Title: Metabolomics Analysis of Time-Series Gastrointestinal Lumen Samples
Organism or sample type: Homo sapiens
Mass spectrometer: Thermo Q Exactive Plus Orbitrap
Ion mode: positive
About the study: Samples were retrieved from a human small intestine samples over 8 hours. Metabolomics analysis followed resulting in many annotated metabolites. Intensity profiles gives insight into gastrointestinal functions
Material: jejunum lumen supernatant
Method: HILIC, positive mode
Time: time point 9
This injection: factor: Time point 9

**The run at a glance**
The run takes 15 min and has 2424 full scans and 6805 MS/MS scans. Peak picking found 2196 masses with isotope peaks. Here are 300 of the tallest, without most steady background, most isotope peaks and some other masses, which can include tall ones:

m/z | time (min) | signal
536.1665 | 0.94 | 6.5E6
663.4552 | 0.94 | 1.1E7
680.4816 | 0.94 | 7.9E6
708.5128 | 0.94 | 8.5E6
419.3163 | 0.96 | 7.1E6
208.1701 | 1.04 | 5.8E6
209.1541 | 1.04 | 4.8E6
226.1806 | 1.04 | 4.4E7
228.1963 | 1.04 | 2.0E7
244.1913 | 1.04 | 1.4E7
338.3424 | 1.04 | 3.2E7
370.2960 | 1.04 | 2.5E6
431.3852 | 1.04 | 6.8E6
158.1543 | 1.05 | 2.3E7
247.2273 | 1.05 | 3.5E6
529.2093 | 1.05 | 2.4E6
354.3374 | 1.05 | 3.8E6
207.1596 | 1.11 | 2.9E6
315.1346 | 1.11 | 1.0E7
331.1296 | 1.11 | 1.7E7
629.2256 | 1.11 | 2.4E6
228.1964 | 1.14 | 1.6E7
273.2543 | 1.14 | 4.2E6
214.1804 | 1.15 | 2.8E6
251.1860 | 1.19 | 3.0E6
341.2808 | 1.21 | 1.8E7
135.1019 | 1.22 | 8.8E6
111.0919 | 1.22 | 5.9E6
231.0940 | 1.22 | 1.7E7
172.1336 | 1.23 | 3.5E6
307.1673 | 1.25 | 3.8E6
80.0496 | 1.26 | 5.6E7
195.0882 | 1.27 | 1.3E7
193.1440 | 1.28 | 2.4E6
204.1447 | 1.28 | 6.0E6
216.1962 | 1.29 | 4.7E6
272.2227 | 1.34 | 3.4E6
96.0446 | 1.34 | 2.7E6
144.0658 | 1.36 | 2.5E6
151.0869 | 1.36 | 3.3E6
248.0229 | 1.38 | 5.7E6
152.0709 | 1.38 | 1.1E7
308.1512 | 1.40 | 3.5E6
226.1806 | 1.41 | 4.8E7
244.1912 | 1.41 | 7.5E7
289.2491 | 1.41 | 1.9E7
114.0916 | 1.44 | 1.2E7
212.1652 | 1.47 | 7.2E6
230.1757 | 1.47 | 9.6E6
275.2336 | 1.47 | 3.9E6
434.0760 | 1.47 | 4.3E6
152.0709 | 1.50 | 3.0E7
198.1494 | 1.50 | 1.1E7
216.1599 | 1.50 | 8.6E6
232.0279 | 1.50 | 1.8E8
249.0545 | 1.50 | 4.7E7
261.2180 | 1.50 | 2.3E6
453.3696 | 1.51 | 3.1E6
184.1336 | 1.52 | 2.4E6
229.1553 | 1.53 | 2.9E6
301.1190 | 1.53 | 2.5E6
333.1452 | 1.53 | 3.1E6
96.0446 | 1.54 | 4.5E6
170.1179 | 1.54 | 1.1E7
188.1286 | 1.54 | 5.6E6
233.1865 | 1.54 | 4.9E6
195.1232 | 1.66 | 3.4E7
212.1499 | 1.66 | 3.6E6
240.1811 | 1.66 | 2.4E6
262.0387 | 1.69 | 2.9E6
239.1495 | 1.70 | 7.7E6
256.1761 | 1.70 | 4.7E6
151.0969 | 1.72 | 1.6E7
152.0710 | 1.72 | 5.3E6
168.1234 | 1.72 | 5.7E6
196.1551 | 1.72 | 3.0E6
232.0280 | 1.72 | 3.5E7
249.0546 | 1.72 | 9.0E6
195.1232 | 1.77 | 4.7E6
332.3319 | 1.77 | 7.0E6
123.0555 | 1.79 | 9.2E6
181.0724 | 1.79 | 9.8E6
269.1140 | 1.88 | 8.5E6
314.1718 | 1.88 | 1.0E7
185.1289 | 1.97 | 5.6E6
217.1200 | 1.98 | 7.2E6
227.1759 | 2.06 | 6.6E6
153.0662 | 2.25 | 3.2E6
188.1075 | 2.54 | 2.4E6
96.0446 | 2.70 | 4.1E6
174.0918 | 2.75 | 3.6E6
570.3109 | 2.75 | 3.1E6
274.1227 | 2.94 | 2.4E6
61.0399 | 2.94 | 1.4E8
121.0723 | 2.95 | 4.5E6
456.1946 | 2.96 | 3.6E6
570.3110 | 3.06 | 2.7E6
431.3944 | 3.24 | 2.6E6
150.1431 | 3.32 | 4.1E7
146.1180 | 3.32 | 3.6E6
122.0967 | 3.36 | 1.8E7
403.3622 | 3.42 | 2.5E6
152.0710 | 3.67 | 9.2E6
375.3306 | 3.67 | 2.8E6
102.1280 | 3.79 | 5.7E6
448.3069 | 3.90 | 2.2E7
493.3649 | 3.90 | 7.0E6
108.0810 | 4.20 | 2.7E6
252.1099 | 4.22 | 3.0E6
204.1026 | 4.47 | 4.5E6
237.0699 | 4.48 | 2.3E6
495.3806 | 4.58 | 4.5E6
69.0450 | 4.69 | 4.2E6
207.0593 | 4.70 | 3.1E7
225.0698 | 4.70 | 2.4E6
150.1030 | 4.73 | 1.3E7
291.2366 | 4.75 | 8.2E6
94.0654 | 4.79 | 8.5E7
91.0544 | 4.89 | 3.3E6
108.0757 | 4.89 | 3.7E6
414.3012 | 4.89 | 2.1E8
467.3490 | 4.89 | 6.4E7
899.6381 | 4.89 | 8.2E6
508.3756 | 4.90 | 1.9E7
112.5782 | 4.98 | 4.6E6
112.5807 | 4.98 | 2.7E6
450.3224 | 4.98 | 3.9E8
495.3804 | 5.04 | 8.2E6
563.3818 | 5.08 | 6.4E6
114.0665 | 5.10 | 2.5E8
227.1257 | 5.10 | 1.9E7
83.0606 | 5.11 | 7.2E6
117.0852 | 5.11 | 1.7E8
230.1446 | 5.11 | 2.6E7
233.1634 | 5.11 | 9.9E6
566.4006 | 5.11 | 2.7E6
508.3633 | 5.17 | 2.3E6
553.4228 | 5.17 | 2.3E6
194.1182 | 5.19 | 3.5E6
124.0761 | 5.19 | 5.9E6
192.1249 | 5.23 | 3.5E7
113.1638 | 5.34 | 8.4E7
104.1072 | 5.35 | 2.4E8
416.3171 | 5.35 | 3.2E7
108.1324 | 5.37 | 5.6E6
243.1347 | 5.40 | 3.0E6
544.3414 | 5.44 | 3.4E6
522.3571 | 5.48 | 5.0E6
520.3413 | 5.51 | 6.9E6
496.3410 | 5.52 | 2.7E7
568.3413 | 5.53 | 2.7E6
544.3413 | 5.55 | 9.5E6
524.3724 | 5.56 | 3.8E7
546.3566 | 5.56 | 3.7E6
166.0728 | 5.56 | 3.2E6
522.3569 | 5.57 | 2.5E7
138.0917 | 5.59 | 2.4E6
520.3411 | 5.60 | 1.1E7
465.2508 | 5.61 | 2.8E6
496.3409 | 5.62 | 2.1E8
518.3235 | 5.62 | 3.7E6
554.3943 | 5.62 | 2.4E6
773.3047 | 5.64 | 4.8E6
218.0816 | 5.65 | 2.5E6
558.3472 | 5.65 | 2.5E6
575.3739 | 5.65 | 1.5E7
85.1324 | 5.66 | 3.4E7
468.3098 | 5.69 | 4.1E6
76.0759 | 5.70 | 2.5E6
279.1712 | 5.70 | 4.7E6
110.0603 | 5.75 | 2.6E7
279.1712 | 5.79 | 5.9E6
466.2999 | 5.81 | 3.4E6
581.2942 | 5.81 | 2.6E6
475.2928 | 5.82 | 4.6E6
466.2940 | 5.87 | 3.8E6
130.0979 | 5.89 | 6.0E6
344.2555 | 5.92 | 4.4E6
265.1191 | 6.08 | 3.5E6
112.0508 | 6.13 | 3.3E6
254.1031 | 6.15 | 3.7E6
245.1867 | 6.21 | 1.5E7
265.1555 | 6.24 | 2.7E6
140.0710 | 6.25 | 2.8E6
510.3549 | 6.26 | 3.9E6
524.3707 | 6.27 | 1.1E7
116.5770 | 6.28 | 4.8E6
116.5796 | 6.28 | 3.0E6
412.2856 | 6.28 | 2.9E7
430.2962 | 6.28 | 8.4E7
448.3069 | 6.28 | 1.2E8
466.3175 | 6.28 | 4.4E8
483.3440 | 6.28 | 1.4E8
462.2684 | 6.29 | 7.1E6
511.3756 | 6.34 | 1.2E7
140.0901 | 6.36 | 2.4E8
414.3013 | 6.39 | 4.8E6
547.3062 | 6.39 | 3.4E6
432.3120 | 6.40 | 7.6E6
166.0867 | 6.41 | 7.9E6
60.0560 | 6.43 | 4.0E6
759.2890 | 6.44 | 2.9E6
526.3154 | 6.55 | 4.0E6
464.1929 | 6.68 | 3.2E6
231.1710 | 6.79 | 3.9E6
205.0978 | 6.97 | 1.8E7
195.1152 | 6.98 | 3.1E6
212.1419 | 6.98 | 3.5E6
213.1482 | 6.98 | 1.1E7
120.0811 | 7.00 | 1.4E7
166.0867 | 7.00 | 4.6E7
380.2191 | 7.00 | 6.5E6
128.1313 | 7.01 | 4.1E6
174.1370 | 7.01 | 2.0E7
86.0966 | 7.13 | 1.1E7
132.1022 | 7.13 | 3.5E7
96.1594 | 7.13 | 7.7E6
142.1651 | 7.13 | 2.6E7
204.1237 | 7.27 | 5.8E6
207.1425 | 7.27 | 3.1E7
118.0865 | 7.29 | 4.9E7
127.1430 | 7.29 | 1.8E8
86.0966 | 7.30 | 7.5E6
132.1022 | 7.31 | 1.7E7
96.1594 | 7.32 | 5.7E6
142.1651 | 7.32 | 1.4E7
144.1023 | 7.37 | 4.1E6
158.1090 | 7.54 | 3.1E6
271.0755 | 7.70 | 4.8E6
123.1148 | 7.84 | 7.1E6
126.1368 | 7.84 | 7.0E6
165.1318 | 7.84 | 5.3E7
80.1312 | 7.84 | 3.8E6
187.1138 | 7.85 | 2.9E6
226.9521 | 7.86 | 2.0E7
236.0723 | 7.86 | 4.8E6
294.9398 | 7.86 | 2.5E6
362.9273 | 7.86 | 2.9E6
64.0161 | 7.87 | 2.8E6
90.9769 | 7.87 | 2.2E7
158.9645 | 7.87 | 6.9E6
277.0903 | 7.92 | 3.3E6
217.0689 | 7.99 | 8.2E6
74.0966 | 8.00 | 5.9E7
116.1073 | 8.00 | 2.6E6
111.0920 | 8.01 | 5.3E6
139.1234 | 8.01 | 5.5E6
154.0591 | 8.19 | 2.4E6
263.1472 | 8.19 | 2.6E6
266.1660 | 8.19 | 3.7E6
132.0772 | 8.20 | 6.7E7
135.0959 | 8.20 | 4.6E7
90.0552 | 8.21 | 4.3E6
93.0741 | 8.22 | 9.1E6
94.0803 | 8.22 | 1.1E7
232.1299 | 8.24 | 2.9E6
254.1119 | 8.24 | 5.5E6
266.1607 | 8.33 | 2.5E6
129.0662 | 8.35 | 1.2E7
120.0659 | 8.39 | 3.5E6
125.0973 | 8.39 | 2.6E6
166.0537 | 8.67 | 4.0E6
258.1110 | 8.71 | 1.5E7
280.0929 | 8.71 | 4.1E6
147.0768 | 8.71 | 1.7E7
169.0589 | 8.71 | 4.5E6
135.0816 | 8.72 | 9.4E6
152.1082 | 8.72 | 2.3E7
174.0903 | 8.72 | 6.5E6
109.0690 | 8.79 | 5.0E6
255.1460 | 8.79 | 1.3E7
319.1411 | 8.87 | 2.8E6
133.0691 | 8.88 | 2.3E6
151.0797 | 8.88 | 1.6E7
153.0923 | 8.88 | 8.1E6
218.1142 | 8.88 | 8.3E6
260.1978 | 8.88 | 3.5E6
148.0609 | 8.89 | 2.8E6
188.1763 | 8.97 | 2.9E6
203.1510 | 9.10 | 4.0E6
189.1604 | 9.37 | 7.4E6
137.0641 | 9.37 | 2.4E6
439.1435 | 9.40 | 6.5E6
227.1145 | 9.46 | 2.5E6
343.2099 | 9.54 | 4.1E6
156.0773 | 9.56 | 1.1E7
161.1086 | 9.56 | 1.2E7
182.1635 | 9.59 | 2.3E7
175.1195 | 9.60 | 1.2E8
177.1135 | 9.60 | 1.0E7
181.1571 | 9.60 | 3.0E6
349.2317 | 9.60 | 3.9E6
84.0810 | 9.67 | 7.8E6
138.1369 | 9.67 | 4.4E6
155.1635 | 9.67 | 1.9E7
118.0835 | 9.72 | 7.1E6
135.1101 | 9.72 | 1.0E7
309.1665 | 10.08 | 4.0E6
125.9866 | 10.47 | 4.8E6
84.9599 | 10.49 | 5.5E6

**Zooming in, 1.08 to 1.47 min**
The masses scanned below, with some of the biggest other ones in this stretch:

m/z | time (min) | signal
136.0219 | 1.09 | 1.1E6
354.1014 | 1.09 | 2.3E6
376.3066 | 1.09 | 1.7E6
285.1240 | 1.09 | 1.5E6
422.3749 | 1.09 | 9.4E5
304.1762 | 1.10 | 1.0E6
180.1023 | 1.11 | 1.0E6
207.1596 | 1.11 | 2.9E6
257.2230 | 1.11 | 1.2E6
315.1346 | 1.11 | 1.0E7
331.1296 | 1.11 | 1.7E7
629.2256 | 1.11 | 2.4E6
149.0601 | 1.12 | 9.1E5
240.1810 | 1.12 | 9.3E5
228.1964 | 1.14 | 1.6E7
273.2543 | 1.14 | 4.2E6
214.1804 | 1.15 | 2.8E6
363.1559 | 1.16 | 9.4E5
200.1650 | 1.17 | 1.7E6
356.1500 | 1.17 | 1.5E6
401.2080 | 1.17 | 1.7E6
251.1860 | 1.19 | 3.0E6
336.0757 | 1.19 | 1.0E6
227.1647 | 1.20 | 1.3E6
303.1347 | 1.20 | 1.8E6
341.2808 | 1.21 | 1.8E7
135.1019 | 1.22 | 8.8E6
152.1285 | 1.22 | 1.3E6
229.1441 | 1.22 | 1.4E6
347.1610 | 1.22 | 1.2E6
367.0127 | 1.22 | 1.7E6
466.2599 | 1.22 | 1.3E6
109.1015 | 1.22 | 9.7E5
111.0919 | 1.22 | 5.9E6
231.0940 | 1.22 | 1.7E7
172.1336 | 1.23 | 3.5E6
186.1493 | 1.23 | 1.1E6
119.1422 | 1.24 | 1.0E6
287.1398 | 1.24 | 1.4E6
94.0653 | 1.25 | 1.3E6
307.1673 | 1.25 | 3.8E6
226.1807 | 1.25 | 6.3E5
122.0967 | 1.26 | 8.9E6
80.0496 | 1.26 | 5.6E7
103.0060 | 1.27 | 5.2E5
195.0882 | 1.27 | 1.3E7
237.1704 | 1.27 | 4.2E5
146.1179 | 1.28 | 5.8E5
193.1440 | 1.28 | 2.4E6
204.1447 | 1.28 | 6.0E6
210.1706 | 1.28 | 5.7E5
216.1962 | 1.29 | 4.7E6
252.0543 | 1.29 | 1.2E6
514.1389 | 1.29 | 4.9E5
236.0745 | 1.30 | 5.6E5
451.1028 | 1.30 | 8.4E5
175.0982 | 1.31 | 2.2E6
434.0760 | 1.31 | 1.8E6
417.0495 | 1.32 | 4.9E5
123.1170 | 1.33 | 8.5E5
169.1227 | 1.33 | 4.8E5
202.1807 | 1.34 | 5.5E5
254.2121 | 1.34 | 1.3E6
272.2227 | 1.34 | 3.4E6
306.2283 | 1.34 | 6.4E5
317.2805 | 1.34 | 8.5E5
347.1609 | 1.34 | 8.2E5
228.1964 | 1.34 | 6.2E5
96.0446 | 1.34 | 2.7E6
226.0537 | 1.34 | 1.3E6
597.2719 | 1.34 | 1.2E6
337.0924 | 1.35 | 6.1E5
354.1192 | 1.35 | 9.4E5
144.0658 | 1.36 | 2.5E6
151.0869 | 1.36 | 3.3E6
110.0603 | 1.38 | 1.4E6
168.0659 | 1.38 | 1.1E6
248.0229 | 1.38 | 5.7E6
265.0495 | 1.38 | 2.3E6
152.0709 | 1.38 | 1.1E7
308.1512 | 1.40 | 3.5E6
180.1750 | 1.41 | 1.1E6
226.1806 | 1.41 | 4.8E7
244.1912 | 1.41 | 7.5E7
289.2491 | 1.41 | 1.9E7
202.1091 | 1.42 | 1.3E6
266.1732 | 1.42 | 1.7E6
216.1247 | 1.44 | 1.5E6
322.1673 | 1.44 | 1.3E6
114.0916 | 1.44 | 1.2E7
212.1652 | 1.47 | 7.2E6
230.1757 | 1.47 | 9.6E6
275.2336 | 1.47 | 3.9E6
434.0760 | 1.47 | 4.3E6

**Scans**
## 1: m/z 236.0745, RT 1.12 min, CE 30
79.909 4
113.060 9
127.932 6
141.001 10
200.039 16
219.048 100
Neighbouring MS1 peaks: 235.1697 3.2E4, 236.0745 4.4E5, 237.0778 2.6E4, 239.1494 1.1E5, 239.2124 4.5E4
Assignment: Ion formula C12H14NO2S+; adduct and structure open. Estimated probability 1.00.
Assigned peaks: m/z 113.060 C6H9O2+; m/z 141.001 C6H5O2S+ (loss of C6H9N); m/z 219.048 C12H11O2S+ (loss of NH3)

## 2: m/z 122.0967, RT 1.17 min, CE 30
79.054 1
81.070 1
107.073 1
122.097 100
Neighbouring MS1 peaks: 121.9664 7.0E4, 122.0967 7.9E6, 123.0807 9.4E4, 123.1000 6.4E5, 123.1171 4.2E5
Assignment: Ion formula C8H12N+; adduct and structure open. Estimated probability 1.00.
Assigned peaks: m/z 79.054 C6H7+ (loss of C2H5N); m/z 81.070 C6H9+ (loss of C2H3N); m/z 107.073 C7H9N+•; m/z 122.097 C8H12N+ precursor

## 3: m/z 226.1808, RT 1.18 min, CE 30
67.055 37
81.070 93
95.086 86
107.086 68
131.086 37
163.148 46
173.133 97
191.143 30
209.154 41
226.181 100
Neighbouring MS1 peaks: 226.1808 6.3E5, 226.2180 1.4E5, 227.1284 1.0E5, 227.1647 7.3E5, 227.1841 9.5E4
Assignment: Ion formula C13H24NO2+; adduct and structure open. Estimated probability 1.00.
Assigned peaks: m/z 67.055 C5H7+; m/z 81.070 C6H9+; m/z 95.086 C7H11+; m/z 107.086 C8H11+; m/z 131.086 C10H11+; m/z 163.148 C12H19+ (loss of CH5NO2); m/z 173.133 C13H17+ (loss of 2 H2O + NH3); m/z 191.143 C13H19O+ (loss of H2O + NH3); m/z 209.154 C13H21O2+ (loss of NH3); m/z 226.181 C13H24NO2+ precursor

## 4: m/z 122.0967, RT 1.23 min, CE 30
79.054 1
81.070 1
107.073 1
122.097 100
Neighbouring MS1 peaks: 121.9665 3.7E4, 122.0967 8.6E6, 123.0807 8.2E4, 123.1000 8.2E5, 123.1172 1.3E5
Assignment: Ion formula C8H12N+; adduct and structure open. Estimated probability 1.00.
Assigned peaks: m/z 79.054 C6H7+ (loss of C2H5N); m/z 81.070 C6H9+ (loss of C2H3N); m/z 107.073 C7H9N+•; m/z 122.097 C8H12N+ precursor

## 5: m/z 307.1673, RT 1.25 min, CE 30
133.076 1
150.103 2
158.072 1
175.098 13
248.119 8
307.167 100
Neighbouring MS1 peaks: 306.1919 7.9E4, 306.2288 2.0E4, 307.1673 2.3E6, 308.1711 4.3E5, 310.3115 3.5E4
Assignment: Ion formula C17H19N6+; adduct and structure open. Estimated probability 0.99.
Assigned peaks: m/z 133.076 C8H9N2+; m/z 150.103 C8H12N3+; m/z 175.098 C9H11N4+; m/z 248.119 C16H14N3+ (loss of CH5N3); m/z 307.167 C17H19N6+ precursor

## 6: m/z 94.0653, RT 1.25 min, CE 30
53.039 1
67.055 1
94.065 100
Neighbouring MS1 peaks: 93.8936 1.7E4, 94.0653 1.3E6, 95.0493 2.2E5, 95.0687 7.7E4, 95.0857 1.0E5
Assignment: Ion formula C6H8N+; adduct and structure open. Estimated probability 1.00.
Assigned peaks: m/z 53.039 C4H5+ (loss of C2H3N); m/z 67.055 C5H7+ (loss of HCN); m/z 94.065 C6H8N+ precursor

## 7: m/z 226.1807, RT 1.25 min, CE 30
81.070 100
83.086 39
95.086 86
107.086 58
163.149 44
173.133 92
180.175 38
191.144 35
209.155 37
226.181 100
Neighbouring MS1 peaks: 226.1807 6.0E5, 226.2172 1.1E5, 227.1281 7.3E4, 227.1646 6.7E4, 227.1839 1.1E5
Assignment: Ion formula C13H24NO2+; adduct and structure open. Estimated probability 1.00.
Assigned peaks: m/z 81.070 C6H9+; m/z 83.086 C6H11+; m/z 95.086 C7H11+; m/z 107.086 C8H11+; m/z 163.149 C12H19+ (loss of CH5NO2); m/z 173.133 C13H17+ (loss of 2 H2O + NH3); m/z 180.175 C12H22N+ (loss of CH2O2); m/z 191.144 C13H19O+ (loss of H2O + NH3); m/z 226.181 C13H24NO2+ precursor

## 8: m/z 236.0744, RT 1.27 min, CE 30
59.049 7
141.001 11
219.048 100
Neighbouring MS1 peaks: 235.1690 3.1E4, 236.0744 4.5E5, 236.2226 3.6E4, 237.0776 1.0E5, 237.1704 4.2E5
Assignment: Diphenylsulfone, O=S(=O)(c1ccccc1)c1ccccc1 or a close isomer (C12H10O2S, [M+NH4]+). Estimated probability 0.90.
Ranked candidates for C12H10O2S [M+NH4]+: Diphenylsulfone, O=S(=O)(c1ccccc1)c1ccccc1 0.47; none of these 0.53
Assigned peaks: m/z 59.049 C3H7O+; m/z 141.001 C6H5O2S+ (loss of C6H9N); m/z 219.048 C12H11O2S+ (loss of NH3)

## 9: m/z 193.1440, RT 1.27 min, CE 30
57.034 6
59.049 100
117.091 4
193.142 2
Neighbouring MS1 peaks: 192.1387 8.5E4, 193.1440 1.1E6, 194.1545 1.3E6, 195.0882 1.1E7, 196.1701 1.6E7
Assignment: Likely formula C9H20O4 ([M+H]+, ion C9H21O4+). Estimated probability 0.98. Class: Organooxygen compounds.
Ranked candidates for C9H20O4 [M+H]+: 2-[2-(2-hydroxypropoxy)propoxy]propan-1-ol, CC(O)COC(C)COC(C)CO 0.11; 3-[3-(3-hydroxypropoxy)propoxy]propan-1-ol, OCCCOCCCOCCCO 0.11; 1-[2-(2-hydroxypropoxy)propoxy]propan-2-ol, CC(O)COCC(C)OCC(C)O 0.05; none of these 0.73
Assigned peaks: m/z 57.034 C3H5O+; m/z 59.049 C3H7O+; m/z 117.091 C6H13O2+ (loss of C3H8O2); m/z 193.142 C9H21O4+ precursor

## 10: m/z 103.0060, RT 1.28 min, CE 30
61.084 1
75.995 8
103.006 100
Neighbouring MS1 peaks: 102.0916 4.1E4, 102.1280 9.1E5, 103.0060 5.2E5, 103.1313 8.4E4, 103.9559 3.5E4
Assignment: Likely formula C3H3ClN2 ([M+H]+, ion C3H4ClN2+). This scan alone may not settle the call. Estimated probability 0.72.
Ranked candidates for C3H3ClN2 [M+H]+: 4-chloro-1H-pyrazole, Clc1cn[nH]c1 0.19; 5-chloro-1H-imidazole, Clc1cnc[nH]1 0.03; 2-chloro-1H-imidazole, Clc1ncc[nH]1 0.03; none of these 0.75
Assigned peaks: m/z 75.995 C2H3ClN+ (loss of HCN); m/z 103.006 C3H4ClN2+ precursor

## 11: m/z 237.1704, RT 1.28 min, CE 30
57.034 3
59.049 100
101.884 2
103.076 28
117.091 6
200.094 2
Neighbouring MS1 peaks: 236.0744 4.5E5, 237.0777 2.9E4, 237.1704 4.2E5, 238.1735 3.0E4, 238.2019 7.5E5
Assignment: Likely formula C11H24O5 ([M+H]+, ion C11H25O5+). Estimated probability 0.99. Class: Organooxygen compounds.
Assigned peaks: m/z 59.049 C3H7O+; m/z 103.076 C5H11O2+; m/z 117.091 C6H13O2+

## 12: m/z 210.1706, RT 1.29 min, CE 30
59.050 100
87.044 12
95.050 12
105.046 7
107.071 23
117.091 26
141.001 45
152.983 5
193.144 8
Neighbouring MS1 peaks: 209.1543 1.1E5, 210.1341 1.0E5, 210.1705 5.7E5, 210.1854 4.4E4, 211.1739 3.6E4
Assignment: Appears at about the same time as scan 9, and together they fit one molecule, C9H20O4, as [M+H]+ there and [M+NH4]+ here. The ion is then C9H24NO4+.
Assigned peaks: m/z 59.050 C3H7O+; m/z 87.044 C4H7O2+; m/z 95.050 C6H7O+; m/z 107.071 C4H11O3+; m/z 117.091 C6H13O2+; m/z 193.144 C9H21O4+ (loss of NH3)

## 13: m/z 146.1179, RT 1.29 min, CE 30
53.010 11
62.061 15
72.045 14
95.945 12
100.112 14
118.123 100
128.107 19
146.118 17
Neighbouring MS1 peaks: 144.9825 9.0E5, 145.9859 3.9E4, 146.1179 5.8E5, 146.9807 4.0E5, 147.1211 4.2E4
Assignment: Ion formula C7H16NO2+; adduct and structure open. Estimated probability 1.00. Class: Carboxylic acids and derivatives.
Assigned peaks: m/z 62.061 C2H8NO+ (loss of C5H8O); m/z 72.045 C3H6NO+ (loss of C4H10O); m/z 100.112 C6H14N+ (loss of CH2O2); m/z 118.123 C6H16NO+ (loss of CO); m/z 128.107 C7H14NO+ (loss of H2O); m/z 146.118 C7H16NO2+ precursor

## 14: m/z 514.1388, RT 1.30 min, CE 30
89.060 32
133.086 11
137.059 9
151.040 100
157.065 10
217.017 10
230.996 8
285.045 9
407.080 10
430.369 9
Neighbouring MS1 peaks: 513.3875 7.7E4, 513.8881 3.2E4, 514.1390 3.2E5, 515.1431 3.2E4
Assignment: Fragments with one fitting formula: 133.086 C6H13O3+, 89.060 C4H9O2+. Possible markers: 89.060 (polyethylene glycol unit).

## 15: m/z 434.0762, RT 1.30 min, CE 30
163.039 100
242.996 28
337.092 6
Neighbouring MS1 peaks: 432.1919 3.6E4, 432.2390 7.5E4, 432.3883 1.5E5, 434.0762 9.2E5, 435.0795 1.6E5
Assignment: Ion formula C16H20NO11S+; adduct and structure open. Estimated probability 0.95. Class: Cinnamic acids and derivatives.
Assigned peaks: m/z 163.039 C9H7O3+; m/z 242.996 C9H7O6S+; m/z 337.092 C16H17O8+ (loss of H3NO3S)

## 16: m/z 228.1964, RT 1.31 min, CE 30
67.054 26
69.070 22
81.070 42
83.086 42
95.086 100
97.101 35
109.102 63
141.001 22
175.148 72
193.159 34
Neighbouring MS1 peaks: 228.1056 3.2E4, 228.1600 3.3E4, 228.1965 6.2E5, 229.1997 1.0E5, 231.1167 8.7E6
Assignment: Ion formula C13H26NO2+; adduct and structure open. Estimated probability 1.00. Class: Fatty Acyls.
Assigned peaks: m/z 67.054 C5H7+; m/z 69.070 C5H9+; m/z 81.070 C6H9+; m/z 83.086 C6H11+; m/z 95.086 C7H11+; m/z 97.101 C7H13+; m/z 109.102 C8H13+; m/z 175.148 C13H19+ (loss of 2 H2O + NH3); m/z 193.159 C13H21O+ (loss of H2O + NH3)

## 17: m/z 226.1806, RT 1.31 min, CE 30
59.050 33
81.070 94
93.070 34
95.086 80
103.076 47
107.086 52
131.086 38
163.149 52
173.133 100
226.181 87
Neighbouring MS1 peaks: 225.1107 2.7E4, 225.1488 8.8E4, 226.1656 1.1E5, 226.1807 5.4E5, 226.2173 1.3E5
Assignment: Ion formula C13H24NO2+; adduct and structure open. Estimated probability 1.00.
Assigned peaks: m/z 59.050 C3H7O+; m/z 81.070 C6H9+; m/z 93.070 C7H9+; m/z 95.086 C7H11+; m/z 103.076 C5H11O2+; m/z 107.086 C8H11+; m/z 131.086 C10H11+; m/z 163.149 C12H19+ (loss of CH5NO2); m/z 173.133 C13H17+ (loss of 2 H2O + NH3); m/z 226.181 C13H24NO2+ precursor

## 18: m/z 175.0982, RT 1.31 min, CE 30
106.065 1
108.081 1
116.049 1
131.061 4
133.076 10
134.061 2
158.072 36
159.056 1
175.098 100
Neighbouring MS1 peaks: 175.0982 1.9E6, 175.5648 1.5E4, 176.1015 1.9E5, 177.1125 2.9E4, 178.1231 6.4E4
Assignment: Ion formula C9H11N4+; adduct and structure open. Estimated probability 0.99.
Assigned peaks: m/z 108.081 C7H10N+ (loss of C2HN3); m/z 131.061 C8H7N2+ (loss of CH4N2); m/z 133.076 C8H9N2+ (loss of CH2N2); m/z 158.072 C9H8N3+ (loss of NH3); m/z 175.098 C9H11N4+ precursor

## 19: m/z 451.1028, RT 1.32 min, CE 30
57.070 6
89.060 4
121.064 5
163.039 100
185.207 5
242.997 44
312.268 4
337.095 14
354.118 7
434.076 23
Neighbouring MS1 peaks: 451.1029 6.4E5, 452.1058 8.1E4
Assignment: Ion formula C16H23N2O11S+; adduct and structure open. This ion alone may not settle the call. Estimated probability 0.93.
Assigned peaks: m/z 57.070 C4H9+; m/z 89.060 C4H9O2+; m/z 121.064 C8H9O+; m/z 163.039 C9H7O3+; m/z 242.997 C9H7O6S+; m/z 354.118 C16H20NO8+ (loss of H3NO3S); m/z 434.076 C16H20NO11S+ (loss of NH3)

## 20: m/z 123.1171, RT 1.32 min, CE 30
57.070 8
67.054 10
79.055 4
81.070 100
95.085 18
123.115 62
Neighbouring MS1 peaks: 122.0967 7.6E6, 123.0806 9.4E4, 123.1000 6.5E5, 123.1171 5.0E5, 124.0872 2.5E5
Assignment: Ion formula C9H15+; adduct and structure open. Estimated probability 1.00.
Assigned peaks: m/z 57.070 C4H9+ (loss of C5H6); m/z 67.054 C5H7+ (loss of C4H8); m/z 81.070 C6H9+ (loss of C3H6); m/z 95.085 C7H11+ (loss of C2H4)

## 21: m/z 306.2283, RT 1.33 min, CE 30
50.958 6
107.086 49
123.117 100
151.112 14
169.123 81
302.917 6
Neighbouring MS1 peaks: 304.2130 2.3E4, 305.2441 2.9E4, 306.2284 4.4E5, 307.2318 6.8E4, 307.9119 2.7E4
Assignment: Candidate ion formulas, none certain: C15H32NO5+, score 0.56. If C15H32NO5+: fragment formulas: 151.112 C10H15O+, 123.117 C9H15+, 107.086 C8H11+.

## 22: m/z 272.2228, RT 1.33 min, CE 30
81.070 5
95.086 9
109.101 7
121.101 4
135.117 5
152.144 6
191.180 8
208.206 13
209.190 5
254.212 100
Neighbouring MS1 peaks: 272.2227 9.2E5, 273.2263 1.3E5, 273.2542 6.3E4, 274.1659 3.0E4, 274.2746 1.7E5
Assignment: Likely formula C15H29NO3 ([M+H]+, ion C15H30NO3+). Estimated probability 0.98.
Ranked candidates for C15H29NO3 [M+H]+: 15-amino-15-oxopentadecanoic acid, NC(=O)CCCCCCCCCCCCCC(=O)O (in silico) 0.16; none of these 0.84
Assigned peaks: m/z 81.070 C6H9+; m/z 95.086 C7H11+; m/z 109.101 C8H13+; m/z 121.101 C9H13+; m/z 135.117 C10H15+; m/z 152.144 C10H18N+; m/z 191.180 C14H23+; m/z 208.206 C14H26N+ (loss of CH2O2 + H2O); m/z 209.190 C14H25O+ (loss of CH5NO2); m/z 254.212 C15H28NO2+ (loss of H2O)

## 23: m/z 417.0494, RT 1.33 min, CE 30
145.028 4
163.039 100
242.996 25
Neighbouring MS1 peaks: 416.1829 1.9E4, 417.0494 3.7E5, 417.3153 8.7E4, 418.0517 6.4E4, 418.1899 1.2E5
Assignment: Ion formula C16H17O11S+; adduct and structure open. Estimated probability 0.97.
Assigned peaks: m/z 145.028 C9H5O2+; m/z 163.039 C9H7O3+; m/z 242.996 C9H7O6S+

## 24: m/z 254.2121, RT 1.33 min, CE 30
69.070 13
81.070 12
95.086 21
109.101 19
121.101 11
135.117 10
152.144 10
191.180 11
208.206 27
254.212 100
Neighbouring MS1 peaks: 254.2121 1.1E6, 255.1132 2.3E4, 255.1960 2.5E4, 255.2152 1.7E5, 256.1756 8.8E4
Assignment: Comes out with scan 22, and together they fit one molecule, C15H29NO3, as [M+H]+ there and [M+H-H2O]+ here. So this ion is probably C15H28NO2+.
Assigned peaks: m/z 69.070 C5H9+; m/z 81.070 C6H9+; m/z 95.086 C7H11+; m/z 109.101 C8H13+; m/z 121.101 C9H13+; m/z 135.117 C10H15+; m/z 152.144 C10H18N+; m/z 191.180 C14H23+ (loss of CH5NO2); m/z 208.206 C14H26N+ (loss of CH2O2); m/z 254.212 C15H28NO2+ precursor

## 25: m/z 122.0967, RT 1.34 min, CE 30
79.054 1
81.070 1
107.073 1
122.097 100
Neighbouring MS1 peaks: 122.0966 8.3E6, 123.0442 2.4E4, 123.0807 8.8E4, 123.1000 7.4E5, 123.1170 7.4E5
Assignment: Ion formula C8H12N+; adduct and structure open. Estimated probability 1.00.
Assigned peaks: m/z 79.054 C6H7+ (loss of C2H5N); m/z 81.070 C6H9+ (loss of C2H3N); m/z 107.073 C7H9N+•; m/z 122.097 C8H12N+ precursor

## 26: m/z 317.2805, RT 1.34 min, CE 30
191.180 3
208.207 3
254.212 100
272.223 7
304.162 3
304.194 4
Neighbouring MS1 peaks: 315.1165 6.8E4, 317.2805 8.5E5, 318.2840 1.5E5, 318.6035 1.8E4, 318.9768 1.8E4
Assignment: Ion formula C17H37N2O3+; adduct and structure open. Estimated probability 0.93.
Assigned peaks: m/z 254.212 C15H28NO2+; m/z 272.223 C15H30NO3+ (loss of C2H7N)

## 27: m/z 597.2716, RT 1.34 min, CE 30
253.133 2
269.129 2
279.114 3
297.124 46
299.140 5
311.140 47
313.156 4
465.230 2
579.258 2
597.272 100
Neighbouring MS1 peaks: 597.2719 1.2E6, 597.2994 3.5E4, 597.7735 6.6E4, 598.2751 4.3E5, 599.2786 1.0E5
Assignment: Likely formula C34H36N4O6 ([M+H]+, ion C34H37N4O6+). Estimated probability 0.91. Class: Tetrapyrroles and derivatives.
Ranked candidates for C34H36N4O6 [M+H]+: C=CC1=C(C)C(C=c2[nH]c(=Cc3[nH]c(C=C4NC(=O)C(C)=C4C=C)c(C)c3CCC(=O)O)c(CCC(=O)OC)c2C)=NC1=O (in silico) 0.05; C=CC1=C(C)C(C=c2[nH]c(=Cc3[nH]c(C=C4NC(=O)C(C)=C4C=C)c(C)c3CCC(=O)OC)c(CCC(=O)O)c2C)=NC1=O (in silico) 0.05; none of these 0.90
Assigned peaks: m/z 253.133 C16H17N2O+; m/z 269.129 C16H17N2O2+; m/z 279.114 C17H15N2O2+; m/z 297.124 C17H17N2O3+; m/z 299.140 C17H19N2O3+; m/z 311.140 C18H19N2O3+; m/z 313.156 C18H21N2O3+; m/z 465.230 C29H29N4O2+; m/z 597.272 C34H37N4O6+ precursor

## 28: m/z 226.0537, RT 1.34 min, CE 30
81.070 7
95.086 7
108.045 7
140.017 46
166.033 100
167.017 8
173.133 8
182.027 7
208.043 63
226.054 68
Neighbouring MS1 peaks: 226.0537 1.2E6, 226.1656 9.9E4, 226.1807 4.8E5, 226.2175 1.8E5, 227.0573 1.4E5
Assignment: Likely formula C10H11NO3S ([M+H]+, ion C10H12NO3S+). Estimated probability 0.92.
Assigned peaks: m/z 81.070 C6H9+; m/z 95.086 C7H11+; m/z 108.045 C6H6NO+; m/z 140.017 C6H6NOS+ (loss of C4H6O2); m/z 166.033 C8H8NOS+ (loss of C2H4O2); m/z 167.017 C8H7O2S+ (loss of C2H5NO); m/z 182.027 C8H8NO2S+ (loss of C2H4O); m/z 208.043 C10H10NO2S+ (loss of H2O); m/z 226.054 C10H12NO3S+ precursor

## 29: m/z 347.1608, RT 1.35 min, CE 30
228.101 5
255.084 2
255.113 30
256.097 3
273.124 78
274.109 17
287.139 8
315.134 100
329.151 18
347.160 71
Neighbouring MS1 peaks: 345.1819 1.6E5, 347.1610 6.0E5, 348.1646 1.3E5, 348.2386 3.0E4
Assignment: Ion formula C18H23N2O5+; adduct and structure open. Estimated probability 0.99.
Assigned peaks: m/z 255.113 C15H15N2O2+ (loss of C3H8O3); m/z 273.124 C15H17N2O3+ (loss of C3H6O2); m/z 274.109 C15H16NO4+ (loss of C3H7NO); m/z 287.139 C16H19N2O3+ (loss of C2H4O2); m/z 315.134 C17H19N2O4+ (loss of CH4O); m/z 329.151 C18H21N2O4+ (loss of H2O); m/z 347.160 C18H23N2O5+ precursor

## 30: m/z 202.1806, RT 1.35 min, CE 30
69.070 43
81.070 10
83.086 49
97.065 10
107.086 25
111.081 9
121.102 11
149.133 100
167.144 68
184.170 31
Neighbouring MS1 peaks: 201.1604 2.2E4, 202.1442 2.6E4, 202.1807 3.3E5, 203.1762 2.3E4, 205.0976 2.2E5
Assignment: Ion formula C11H24NO2+; adduct and structure open. Estimated probability 1.00.
Assigned peaks: m/z 69.070 C5H9+; m/z 81.070 C6H9+; m/z 83.086 C6H11+; m/z 97.065 C6H9O+; m/z 107.086 C8H11+; m/z 111.081 C7H11O+; m/z 121.102 C9H13+; m/z 149.133 C11H17+ (loss of 2 H2O + NH3); m/z 167.144 C11H19O+ (loss of H2O + NH3); m/z 184.170 C11H22NO+ (loss of H2O)

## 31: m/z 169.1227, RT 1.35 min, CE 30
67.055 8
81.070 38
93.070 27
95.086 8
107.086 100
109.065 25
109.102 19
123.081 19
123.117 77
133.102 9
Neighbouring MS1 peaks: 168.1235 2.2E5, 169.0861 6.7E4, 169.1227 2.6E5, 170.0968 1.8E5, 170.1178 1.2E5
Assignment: Ion formula C10H17O2+; adduct and structure open. Estimated probability 1.00.
Assigned peaks: m/z 67.055 C5H7+; m/z 81.070 C6H9+ (loss of C4H8O2); m/z 93.070 C7H9+ (loss of C3H8O2); m/z 95.086 C7H11+ (loss of C3H6O2); m/z 107.086 C8H11+ (loss of C2H6O2); m/z 109.065 C7H9O+ (loss of C3H8O); m/z 109.102 C8H13+ (loss of C2H4O2); m/z 123.081 C8H11O+ (loss of C2H6O); m/z 123.117 C9H15+ (loss of CH2O2); m/z 133.102 C10H13+ (loss of 2 H2O)

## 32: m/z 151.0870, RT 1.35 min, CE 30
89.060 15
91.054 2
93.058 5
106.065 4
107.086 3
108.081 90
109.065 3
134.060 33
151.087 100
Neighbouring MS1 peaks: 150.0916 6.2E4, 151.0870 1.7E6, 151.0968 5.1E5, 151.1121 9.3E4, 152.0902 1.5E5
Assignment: Likely formula C8H10N2O ([M+H]+, ion C8H11N2O+). Estimated probability 0.97. Class: Benzene and substituted derivatives.
Ranked candidates for C8H10N2O [M+H]+: (4-methylphenyl)urea, Cc1ccc(NC(N)=O)cc1 0.16; (3-methylphenyl)urea, Cc1cccc(NC(N)=O)c1 0.05; (2-methylphenyl)urea, Cc1ccccc1NC(N)=O 0.05; none of these 0.74
Assigned peaks: m/z 106.065 C7H8N+ (loss of CH3NO); m/z 108.081 C7H10N+ (loss of HNCO); m/z 134.060 C8H8NO+ (loss of NH3); m/z 151.087 C8H11N2O+ precursor

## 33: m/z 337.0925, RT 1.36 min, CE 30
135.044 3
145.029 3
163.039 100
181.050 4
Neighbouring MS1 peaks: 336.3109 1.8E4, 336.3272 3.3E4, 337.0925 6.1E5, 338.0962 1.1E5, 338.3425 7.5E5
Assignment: Likely formula C16H16O8 ([M+H]+, ion C16H17O8+). Estimated probability 0.80. Class: Cinnamic acids and derivatives.
Ranked candidates for C16H16O8 [M+H]+: Dactylifric acid, O=C(C=Cc1ccc(O)c(O)c1)OC1C=C(C(=O)O)CC(O)C1O 0.14; 3-Caffeoylquinic acid lactone, O=C(C=Cc1ccc(O)c(O)c1)OC1CC2(O)CC(OC2=O)C1O 0.09; 4-o-caffeoylshikimic acid, O=C(C=Cc1ccc(O)c(O)c1)OC1C(O)C=C(C(=O)O)CC1O 0.07; O=C(C=Cc1ccc(O)c(O)c1)OC12CC(O)C(O)C(C1)OC2=O 0.05; none of these 0.65
Assigned peaks: m/z 163.039 C9H7O3+

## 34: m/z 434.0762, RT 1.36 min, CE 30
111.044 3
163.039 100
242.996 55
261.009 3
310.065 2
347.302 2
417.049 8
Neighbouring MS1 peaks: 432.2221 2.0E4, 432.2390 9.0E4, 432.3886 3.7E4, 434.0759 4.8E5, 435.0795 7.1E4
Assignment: Likely formula C16H16O11S ([M+NH4]+, ion C16H20NO11S+). Estimated probability 0.94. Class: Cinnamic acids and derivatives.
Assigned peaks: m/z 163.039 C9H7O3+; m/z 242.996 C9H7O6S+; m/z 417.049 C16H17O11S+ (loss of NH3)

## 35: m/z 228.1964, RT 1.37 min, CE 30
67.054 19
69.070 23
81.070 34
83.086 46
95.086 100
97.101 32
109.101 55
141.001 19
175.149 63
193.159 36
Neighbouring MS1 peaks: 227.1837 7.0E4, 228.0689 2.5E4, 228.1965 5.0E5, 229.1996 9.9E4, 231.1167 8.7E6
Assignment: Ion formula C13H26NO2+; adduct and structure open. Estimated probability 1.00. Class: Fatty Acyls.
Assigned peaks: m/z 67.054 C5H7+; m/z 69.070 C5H9+; m/z 81.070 C6H9+; m/z 83.086 C6H11+; m/z 95.086 C7H11+; m/z 97.101 C7H13+; m/z 109.101 C8H13+; m/z 175.149 C13H19+ (loss of 2 H2O + NH3); m/z 193.159 C13H21O+ (loss of H2O + NH3)

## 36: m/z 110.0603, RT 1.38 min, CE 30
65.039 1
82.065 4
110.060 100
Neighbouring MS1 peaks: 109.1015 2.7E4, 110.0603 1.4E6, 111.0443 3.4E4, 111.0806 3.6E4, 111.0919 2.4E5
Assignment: Ion formula C6H8NO+; adduct and structure open. Possibly formed in the source. Estimated probability 1.00.
Assigned peaks: m/z 65.039 C5H5+ (loss of CH3NO); m/z 82.065 C5H8N+ (loss of CO); m/z 110.060 C6H8NO+ precursor

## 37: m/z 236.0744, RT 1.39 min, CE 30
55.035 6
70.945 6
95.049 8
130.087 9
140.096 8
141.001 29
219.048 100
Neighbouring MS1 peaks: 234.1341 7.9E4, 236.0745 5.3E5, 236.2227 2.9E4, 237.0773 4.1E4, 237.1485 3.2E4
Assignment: C12H10O2S, seen as [M+NH4]+; assigned to Diphenylsulfone, O=S(=O)(c1ccccc1)c1ccccc1. Estimated probability 0.94. Class: Benzene and substituted derivatives.
Ranked candidates for C12H10O2S [M+NH4]+: Diphenylsulfone, O=S(=O)(c1ccccc1)c1ccccc1 0.94; none of these 0.06
Assigned peaks: m/z 95.049 C6H7O+; m/z 141.001 C6H5O2S+ from *S(=O)(=O)c1ccccc1; m/z 219.048 C12H11O2S+ (loss of NH3)

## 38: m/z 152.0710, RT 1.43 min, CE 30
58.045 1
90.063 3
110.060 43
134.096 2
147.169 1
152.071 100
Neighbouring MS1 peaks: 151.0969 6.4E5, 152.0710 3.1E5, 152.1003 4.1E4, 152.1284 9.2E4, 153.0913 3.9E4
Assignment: Ion formula C8H10NO2+; adduct and structure open. Possibly formed in the source. Estimated probability 1.00.
Assigned peaks: m/z 110.060 C6H8NO+ (loss of C2H2O); m/z 152.071 C8H10NO2+ precursor

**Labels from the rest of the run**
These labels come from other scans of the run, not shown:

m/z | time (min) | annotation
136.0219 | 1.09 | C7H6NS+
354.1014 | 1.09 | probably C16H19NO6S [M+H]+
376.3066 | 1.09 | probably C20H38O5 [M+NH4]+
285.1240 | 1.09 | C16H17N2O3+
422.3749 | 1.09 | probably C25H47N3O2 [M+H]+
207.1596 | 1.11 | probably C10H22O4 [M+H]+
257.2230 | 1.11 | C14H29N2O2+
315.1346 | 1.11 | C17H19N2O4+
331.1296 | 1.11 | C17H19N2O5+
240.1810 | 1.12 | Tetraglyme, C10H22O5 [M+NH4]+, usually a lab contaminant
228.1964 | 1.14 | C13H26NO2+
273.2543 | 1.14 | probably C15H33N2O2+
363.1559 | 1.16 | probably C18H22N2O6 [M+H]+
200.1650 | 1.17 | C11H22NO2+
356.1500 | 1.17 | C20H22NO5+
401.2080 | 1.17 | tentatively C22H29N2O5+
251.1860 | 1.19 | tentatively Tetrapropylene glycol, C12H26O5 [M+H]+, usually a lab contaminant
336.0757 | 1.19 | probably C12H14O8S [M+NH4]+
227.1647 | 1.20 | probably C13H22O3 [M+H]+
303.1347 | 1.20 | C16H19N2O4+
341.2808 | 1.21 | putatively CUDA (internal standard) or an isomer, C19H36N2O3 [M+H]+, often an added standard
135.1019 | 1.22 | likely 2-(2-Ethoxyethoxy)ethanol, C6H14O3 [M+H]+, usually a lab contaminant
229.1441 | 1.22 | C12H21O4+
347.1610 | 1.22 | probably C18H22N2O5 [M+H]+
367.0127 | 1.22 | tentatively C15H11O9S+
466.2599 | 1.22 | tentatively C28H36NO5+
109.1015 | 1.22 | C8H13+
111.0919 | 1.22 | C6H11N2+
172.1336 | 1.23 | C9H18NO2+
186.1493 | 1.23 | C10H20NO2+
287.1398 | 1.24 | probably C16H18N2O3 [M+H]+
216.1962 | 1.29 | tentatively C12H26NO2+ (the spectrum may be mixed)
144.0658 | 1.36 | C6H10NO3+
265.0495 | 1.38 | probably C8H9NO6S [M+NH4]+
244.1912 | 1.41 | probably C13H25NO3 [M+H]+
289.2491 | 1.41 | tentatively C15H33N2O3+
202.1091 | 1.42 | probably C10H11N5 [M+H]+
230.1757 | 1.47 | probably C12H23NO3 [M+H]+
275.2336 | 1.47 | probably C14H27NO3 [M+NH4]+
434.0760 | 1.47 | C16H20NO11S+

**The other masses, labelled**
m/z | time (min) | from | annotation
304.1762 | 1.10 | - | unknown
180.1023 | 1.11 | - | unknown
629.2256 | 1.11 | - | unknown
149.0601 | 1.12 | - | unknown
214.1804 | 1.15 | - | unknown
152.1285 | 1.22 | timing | probably [M+NH4]+ of the molecule that gives 135.1019 (likely 2-(2-Ethoxyethoxy)ethanol), usually a lab contaminant
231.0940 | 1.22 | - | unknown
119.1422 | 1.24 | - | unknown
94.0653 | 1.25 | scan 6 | C6H8N+
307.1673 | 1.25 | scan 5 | C17H19N6+
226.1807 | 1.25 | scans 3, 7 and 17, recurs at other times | C13H24NO2+ (perhaps background, or a peak's tail)
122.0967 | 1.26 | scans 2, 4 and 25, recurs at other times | C8H12N+ (perhaps background, or a peak's tail)
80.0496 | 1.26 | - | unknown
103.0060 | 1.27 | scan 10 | probably C3H3ClN2 [M+H]+
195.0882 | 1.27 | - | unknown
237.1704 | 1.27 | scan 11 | probably C11H24O5 [M+H]+
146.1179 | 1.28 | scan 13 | C7H16NO2+
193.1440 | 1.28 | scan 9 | probably C9H20O4 [M+H]+
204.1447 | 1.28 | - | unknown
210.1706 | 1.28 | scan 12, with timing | probably [M+NH4]+ of the molecule that gives 193.1440 (C9H20O4)
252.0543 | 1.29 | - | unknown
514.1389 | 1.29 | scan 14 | unknown
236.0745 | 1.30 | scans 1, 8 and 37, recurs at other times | Diphenylsulfone or an isomer, C12H10O2S [M+NH4]+, usually a lab contaminant (perhaps background, or a peak's tail)
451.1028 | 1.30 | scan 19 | probably C16H23N2O11S+
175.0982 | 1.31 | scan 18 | C9H11N4+
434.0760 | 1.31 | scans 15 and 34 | probably C16H16O11S [M+NH4]+
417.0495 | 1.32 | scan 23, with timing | probably [M+H]+ of the molecule that gives 434.0760 (C16H16O11S)
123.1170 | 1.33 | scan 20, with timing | C9H15+, probably an in-source fragment of the molecule that gives 169.1227 (C10H17O2+)
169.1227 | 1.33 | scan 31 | C10H17O2+
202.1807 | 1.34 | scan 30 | C11H24NO2+
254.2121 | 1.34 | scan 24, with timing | probably [M+H-H2O]+ of the molecule that gives 272.2227 (C15H29NO3)
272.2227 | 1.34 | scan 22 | probably C15H29NO3 [M+H]+
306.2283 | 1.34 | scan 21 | unknown
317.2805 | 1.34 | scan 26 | C17H37N2O3+
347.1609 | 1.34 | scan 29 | C18H23N2O5+
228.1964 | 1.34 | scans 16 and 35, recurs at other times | C13H26NO2+ (perhaps background, or a peak's tail)
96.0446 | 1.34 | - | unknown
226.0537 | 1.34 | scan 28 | probably C10H11NO3S [M+H]+
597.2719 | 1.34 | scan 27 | probably C34H36N4O6 [M+H]+
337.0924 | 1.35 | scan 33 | probably C16H16O8 [M+H]+
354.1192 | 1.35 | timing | probably [M+NH4]+ of the molecule that gives 337.0924 (C16H16O8)
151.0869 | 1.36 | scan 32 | probably C8H10N2O [M+H]+
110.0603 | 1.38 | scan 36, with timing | C6H8NO+, probably an in-source fragment of the molecule that gives 152.0709 (C8H10NO2+)
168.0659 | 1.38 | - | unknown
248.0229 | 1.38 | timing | probably [M+H]+ of the molecule that gives 265.0495 (C8H9NO6S)
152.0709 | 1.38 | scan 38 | C8H10NO2+
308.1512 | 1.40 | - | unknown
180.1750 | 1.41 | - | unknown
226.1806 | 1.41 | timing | probably [M+H-H2O]+ of the molecule that gives 244.1912 (C13H25NO3)
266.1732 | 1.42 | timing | probably [M+Na]+ of the molecule that gives 244.1912 (C13H25NO3)
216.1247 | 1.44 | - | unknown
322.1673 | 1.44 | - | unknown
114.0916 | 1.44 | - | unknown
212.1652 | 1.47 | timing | probably [M+H-H2O]+ of the molecule that gives 230.1757 (C12H23NO3)

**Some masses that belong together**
- At 1.22 min, 2 masses probably come from one molecule, likely 2-(2-Ethoxyethoxy)ethanol (C6H14O3), usually a lab contaminant: 135.1019 [M+H]+ and 152.1285 [M+NH4]+.
- At 1.28 min, 2 masses probably come from one molecule, C9H20O4: 193.1440 [M+H]+ and 210.1706 [M+NH4]+.
- At 1.31 min, 2 masses probably come from one molecule, C16H16O11S: 434.0760 [M+NH4]+ and 417.0495 [M+H]+.
- At 1.34 min, 2 masses probably come from one molecule, C15H29NO3: 272.2227 [M+H]+ and 254.2121 [M+H-H2O]+.
- At 1.35 min, 2 masses probably come from one molecule, C16H16O8: 337.0924 [M+H]+ and 354.1192 [M+NH4]+.
- At 1.38 min, 2 masses probably come from one molecule, C8H9NO6S: 265.0495 [M+NH4]+ and 248.0229 [M+H]+.
- At 1.41 min, 3 masses probably come from one molecule, C13H25NO3: 244.1912 [M+H]+, 266.1732 [M+Na]+ and 226.1806 [M+H-H2O]+.
- At 1.47 min, 2 masses probably come from one molecule, C12H23NO3: 230.1757 [M+H]+ and 212.1652 [M+H-H2O]+.